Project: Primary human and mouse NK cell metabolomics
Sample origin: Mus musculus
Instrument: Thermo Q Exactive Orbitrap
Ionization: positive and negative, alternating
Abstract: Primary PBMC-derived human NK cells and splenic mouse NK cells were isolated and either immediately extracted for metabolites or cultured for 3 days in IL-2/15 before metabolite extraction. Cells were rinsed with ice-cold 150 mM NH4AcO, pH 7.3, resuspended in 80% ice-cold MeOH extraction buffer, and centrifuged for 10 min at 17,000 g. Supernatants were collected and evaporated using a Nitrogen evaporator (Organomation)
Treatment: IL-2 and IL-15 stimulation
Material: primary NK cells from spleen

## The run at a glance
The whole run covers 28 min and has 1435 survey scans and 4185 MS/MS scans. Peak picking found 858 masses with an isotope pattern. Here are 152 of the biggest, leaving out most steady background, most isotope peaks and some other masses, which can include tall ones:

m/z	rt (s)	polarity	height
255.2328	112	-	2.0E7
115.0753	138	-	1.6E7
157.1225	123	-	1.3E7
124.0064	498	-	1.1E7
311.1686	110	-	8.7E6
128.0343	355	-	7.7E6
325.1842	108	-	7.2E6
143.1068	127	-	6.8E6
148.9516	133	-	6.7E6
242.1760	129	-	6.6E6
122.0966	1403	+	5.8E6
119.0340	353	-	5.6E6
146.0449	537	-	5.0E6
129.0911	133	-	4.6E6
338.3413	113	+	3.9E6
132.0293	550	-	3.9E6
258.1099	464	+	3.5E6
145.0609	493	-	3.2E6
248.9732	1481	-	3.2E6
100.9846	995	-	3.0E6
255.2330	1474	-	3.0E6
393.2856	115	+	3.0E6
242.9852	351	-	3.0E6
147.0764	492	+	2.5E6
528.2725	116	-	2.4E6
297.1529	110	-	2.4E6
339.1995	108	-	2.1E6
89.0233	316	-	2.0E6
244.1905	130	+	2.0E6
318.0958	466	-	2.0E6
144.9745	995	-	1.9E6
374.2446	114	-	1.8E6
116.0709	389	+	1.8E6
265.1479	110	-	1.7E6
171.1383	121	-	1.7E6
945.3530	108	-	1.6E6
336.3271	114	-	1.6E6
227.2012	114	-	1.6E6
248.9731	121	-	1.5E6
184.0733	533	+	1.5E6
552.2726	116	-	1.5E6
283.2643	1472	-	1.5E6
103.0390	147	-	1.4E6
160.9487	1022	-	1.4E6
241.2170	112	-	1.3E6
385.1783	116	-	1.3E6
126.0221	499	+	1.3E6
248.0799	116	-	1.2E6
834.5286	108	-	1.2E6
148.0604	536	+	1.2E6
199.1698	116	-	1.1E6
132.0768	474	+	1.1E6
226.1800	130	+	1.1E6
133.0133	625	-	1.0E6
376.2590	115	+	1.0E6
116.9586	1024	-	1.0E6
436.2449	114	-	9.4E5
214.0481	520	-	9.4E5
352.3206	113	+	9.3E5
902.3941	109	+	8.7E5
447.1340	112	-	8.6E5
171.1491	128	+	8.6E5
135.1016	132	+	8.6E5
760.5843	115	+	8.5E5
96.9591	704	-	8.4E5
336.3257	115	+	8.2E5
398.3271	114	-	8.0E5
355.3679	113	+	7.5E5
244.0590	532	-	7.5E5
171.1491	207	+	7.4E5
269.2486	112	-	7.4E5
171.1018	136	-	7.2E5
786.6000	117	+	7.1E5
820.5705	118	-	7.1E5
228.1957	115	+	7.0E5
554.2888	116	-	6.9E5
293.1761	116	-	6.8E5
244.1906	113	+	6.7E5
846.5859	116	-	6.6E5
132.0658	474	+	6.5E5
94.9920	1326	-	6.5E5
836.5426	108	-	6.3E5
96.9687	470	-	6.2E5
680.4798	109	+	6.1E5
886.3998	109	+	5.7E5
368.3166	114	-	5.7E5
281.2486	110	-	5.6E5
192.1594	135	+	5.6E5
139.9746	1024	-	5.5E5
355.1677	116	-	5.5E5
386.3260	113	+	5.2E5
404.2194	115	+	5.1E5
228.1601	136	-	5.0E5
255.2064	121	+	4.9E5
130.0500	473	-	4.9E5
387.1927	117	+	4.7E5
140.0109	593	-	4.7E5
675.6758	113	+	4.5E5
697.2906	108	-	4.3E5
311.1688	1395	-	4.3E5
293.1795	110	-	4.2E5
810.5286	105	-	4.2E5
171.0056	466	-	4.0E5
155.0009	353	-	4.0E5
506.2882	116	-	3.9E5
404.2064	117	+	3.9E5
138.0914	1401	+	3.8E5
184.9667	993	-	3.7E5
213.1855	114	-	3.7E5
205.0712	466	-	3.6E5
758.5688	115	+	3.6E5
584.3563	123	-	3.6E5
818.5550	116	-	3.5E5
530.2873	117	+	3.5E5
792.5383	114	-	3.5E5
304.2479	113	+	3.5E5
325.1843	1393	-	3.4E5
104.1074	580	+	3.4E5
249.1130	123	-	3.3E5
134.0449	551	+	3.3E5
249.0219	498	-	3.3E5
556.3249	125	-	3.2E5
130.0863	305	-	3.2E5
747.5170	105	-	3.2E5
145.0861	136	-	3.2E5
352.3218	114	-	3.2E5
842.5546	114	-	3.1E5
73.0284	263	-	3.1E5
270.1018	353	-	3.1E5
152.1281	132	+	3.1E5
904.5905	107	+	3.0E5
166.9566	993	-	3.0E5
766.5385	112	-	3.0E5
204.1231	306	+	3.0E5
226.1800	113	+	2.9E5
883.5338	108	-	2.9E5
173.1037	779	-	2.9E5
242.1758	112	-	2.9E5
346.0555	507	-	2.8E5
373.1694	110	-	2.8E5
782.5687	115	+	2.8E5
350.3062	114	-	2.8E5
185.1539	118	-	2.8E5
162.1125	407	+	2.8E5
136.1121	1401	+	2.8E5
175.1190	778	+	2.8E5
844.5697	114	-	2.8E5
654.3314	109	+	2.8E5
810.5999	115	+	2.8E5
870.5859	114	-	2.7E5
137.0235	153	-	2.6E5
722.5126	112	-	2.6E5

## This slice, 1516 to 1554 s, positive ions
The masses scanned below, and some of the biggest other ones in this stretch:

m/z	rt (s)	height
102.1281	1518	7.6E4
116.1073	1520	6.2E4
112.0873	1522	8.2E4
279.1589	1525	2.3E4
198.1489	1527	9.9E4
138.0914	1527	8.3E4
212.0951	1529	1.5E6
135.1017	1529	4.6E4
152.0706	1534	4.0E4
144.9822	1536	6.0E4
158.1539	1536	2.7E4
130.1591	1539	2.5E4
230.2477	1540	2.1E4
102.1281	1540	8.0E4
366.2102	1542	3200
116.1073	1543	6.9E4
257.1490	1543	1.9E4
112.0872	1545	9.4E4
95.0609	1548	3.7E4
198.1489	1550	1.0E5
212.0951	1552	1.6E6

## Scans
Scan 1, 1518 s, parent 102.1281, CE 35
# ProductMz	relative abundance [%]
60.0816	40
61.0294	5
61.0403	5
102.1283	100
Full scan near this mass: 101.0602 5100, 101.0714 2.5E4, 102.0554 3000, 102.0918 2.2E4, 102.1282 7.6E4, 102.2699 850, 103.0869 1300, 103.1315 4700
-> The ion is C6H16N+. Confidence 0.97. Likely class: Organonitrogen compounds.

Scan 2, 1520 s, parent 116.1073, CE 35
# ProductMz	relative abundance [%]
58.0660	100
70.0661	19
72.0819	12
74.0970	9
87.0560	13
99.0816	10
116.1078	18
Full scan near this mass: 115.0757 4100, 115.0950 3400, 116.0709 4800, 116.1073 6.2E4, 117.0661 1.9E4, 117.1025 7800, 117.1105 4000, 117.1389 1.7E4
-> Assigned ions: 72.0819 C4H10N+, 70.0661 C4H8N+, 58.0660 C3H8N+. The ion is C6H14NO+. Confidence 0.99.

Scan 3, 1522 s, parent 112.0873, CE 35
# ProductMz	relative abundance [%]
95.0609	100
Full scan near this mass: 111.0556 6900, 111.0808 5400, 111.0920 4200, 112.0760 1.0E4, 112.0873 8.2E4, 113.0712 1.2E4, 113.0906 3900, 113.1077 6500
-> C5H10N3+; most likely C5H9N3 as [M+H]+. No structure assigned. Confidence 0.99.
Structure candidates for C5H9N3 [M+H]+, most likely first:
- Histamine, NCCc1c[nH]cn1, p=0.15
- none of these, p=0.85

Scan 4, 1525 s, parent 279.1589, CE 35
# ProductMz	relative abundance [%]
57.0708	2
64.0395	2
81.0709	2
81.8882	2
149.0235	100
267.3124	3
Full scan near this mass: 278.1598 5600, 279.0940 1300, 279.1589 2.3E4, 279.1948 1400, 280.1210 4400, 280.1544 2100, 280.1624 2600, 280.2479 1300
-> Likely Dibutyl phthalate, CCCCOC(=O)c1ccccc1C(=O)OCCCC or a close isomer (C16H22O4, [M+H]+). Confidence 0.80. Likely class: Benzene and substituted derivatives.

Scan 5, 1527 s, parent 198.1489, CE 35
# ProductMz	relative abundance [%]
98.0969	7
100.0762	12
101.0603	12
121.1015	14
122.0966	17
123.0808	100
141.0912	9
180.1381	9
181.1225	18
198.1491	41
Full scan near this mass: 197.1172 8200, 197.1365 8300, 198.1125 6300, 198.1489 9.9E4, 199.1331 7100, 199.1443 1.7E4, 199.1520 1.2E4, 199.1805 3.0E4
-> Assigned ions: 181.1225 C11H17O2+, 123.0808 C8H11O+. The ion is C11H20NO2+. Confidence 1.00.

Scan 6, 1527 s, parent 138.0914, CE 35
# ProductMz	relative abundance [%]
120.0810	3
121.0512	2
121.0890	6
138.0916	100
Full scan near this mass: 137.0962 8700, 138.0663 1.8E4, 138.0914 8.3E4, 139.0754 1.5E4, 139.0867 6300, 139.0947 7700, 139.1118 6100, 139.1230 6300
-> The ion is C8H12NO+. Confidence 0.97.
Structure candidates for C8H11NO [M+H]+, most likely first:
- N-methyl-N-(2-methylphenyl)hydroxylamine, Cc1ccccc1N(C)O, p=0.06
- N,N-Dimethylaniline N-oxide, C[N+](C)([O-])c1ccccc1, p=0.04
- N-(2,6-dimethylphenyl)hydroxylamine, Cc1cccc(C)c1NO, p=0.03
- none of these, p=0.87

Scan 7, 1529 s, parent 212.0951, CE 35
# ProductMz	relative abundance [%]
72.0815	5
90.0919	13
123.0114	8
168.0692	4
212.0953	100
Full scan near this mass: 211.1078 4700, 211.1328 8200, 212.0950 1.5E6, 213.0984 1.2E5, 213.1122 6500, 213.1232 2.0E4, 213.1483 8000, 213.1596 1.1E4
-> Assigned ions: 168.0692 C5H14NO3S+, 123.0114 C3H7O3S+, 90.0919 C4H12NO+, 72.0815 C4H10N+. The ion is C7H18NO4S+. Confidence 1.00.

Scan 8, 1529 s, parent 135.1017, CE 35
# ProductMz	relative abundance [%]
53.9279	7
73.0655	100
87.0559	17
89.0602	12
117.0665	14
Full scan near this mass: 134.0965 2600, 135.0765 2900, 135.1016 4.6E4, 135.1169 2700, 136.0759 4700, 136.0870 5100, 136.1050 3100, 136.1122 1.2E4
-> Peaks explained: 89.0602 C4H9O2+, 73.0655 C4H9O+. C6H15O3+; most likely C6H14O3 as [M+H]+. No structure assigned. Confidence 0.94. Likely class: Organooxygen compounds.
Structure candidates for C6H14O3 [M+H]+, most likely first:
- 2-(2-Ethoxyethoxy)ethanol, CCOCCOCCO, p=0.49
- none of these, p=0.51

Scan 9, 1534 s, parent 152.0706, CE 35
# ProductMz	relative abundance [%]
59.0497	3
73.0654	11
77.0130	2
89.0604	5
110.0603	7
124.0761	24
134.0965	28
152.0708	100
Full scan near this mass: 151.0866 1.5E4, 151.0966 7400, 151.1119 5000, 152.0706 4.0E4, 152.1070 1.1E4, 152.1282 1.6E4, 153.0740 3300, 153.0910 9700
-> Neutral losses: CO to 124.0761, C2H2O to 110.0603. Fragment formulas: 124.0761 C7H10NO+, 110.0603 C6H8NO+. The ion is C8H10NO2+.

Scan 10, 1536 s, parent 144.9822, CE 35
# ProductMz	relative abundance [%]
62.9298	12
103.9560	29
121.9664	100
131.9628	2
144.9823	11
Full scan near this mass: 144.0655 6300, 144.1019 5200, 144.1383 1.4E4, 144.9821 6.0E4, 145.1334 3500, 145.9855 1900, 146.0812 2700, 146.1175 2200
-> Likely inorganic or metal-containing ion. Confidence 0.80.

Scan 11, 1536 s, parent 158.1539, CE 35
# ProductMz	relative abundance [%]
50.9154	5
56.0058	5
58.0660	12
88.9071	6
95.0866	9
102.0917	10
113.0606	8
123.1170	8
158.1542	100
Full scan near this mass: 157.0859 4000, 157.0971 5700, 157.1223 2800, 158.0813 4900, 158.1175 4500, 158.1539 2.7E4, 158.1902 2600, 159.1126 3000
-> Neutral losses: H2O + NH3 to 123.1170, C4H8 to 102.0917. Fragment formulas: 123.1170 C9H15+, 102.0917 C5H12NO+, 95.0866 C7H11+, 58.0660 C3H8N+. Best ion formula, uncertain: C9H20NO+. Confidence 0.85.
Structure candidates for C9H19NO [M+H]+, most likely first:
- 2,2,6,6-Tetramethyl-4-piperidinol, CC1(C)CC(O)CC(C)(C)N1, p=0.20
- none of these, p=0.80

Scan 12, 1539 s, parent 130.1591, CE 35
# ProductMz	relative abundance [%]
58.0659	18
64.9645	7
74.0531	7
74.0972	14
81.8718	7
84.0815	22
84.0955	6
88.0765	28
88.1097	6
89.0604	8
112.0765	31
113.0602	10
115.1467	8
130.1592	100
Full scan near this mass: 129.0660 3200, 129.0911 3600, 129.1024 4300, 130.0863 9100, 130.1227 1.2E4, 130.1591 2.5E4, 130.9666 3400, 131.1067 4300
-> Neutral losses: C4H8 to 74.0972. Assigned ions: 74.0972 C4H12N+, 58.0659 C3H8N+. The ion is C8H20N+.

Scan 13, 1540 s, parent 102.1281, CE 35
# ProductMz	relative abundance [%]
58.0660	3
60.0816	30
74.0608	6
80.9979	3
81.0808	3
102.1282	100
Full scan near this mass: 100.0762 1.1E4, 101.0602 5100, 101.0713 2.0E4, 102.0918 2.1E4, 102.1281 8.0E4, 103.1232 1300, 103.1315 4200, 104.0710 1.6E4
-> Peaks explained: 60.0816 C3H10N+, 58.0660 C3H8N+. The ion is C6H16N+. Confidence 1.00. Likely class: Organonitrogen compounds.

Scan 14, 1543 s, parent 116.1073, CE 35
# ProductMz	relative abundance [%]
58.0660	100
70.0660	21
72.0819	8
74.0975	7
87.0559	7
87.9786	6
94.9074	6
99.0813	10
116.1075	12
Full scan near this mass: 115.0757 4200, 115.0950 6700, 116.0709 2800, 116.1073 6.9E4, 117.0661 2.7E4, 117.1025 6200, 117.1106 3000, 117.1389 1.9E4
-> Fragment formulas: 99.0813 C6H11O+, 72.0819 C4H10N+, 70.0660 C4H8N+, 58.0660 C3H8N+. The ion is C6H14NO+. Confidence 1.00.

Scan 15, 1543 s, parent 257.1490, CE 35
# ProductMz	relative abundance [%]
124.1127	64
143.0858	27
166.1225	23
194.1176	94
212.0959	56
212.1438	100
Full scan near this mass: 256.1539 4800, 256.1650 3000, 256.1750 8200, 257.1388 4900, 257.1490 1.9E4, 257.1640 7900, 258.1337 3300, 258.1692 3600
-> Best ion formula, uncertain: C12H21N2O4+. Another ion of the same compound would help confirm this. Confidence 0.62. The spectrum may be mixed.

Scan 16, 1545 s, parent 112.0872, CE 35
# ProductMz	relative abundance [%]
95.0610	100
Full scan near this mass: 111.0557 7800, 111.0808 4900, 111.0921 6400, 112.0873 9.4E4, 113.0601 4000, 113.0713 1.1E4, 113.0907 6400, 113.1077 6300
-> [M+H]+ of C5H9N3: Histamine, NCCc1c[nH]cn1, or an isomer much like it. Confidence 0.93. Likely class: Organonitrogen compounds.
Structure candidates for C5H9N3 [M+H]+, most likely first:
- Histamine, NCCc1c[nH]cn1, p=0.48
- none of these, p=0.52

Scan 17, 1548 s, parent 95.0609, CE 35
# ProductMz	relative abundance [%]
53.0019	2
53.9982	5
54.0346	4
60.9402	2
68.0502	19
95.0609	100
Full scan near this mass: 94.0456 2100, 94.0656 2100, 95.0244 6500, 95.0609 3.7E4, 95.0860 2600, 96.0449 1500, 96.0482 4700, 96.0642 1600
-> Neutral losses: HCN to 68.0502. Peaks explained: 68.0502 C4H6N+, 54.0346 C3H4N+. C5H7N2+; most likely C5H6N2 as [M+H]+. No structure assigned. Confidence 0.90.
Structure candidates for C5H6N2 [M+H]+, most likely first:
- 2-methylpyrazine, Cc1cnccn1, p=0.31
- none of these, p=0.69

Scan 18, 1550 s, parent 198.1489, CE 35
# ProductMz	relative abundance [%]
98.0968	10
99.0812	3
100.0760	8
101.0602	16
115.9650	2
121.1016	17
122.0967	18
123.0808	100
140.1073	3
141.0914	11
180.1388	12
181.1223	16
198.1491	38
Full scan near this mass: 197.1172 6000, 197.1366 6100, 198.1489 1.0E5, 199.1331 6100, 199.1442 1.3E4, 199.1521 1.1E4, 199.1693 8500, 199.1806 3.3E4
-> Assigned product ions: 123.0808 C8H11O+, 122.0967 C8H12N+. The ion is C11H20NO2+. Confidence 1.00.

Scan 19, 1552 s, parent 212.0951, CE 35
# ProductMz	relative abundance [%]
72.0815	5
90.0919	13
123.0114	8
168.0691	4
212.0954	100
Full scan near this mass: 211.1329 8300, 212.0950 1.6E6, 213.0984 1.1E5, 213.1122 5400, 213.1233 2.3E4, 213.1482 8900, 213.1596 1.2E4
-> The ion is C7H18NO4S+. Confidence 1.00. Likely class: Organic sulfonic acids and derivatives.

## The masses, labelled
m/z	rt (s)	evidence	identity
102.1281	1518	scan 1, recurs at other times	C6H16N+ (perhaps background, or a peak's tail)
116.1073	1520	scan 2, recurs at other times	C6H14NO+ (perhaps background, or a peak's tail)
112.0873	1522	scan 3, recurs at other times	probably C5H9N3 [M+H]+ (perhaps background, or a peak's tail)
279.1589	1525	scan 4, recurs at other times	likely Dibutyl phthalate or an isomer, C16H22O4 [M+H]+, usually a lab contaminant (perhaps background, or a peak's tail)
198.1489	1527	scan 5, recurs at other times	C11H20NO2+ (perhaps background, or a peak's tail)
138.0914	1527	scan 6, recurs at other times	C8H12NO+ (perhaps background, or a peak's tail)
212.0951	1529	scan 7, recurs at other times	C7H18NO4S+ (perhaps background, or a peak's tail)
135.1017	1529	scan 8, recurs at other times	probably C6H14O3 [M+H]+ (perhaps background, or a peak's tail)
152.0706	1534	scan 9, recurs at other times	probably C8H10NO2+ (perhaps background, or a peak's tail)
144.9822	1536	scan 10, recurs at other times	probably an inorganic or metal-containing ion (perhaps background, or a peak's tail)
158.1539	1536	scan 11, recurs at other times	tentatively C9H20NO+ (perhaps background, or a peak's tail)
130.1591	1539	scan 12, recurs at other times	probably C8H20N+ (perhaps background, or a peak's tail)
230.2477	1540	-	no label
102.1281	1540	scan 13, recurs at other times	C6H16N+ (perhaps background, or a peak's tail)
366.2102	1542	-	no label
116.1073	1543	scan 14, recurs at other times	C6H14NO+ (perhaps background, or a peak's tail)
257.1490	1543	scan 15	tentatively C12H21N2O4+ (the spectrum may be mixed)
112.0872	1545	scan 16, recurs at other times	Histamine or an isomer, C5H9N3 [M+H]+ (perhaps background, or a peak's tail)
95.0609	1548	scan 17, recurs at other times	probably C5H6N2 [M+H]+ (perhaps background, or a peak's tail)
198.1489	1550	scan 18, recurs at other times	C11H20NO2+ (perhaps background, or a peak's tail)
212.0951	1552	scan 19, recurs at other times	C7H18NO4S+ (perhaps background, or a peak's tail)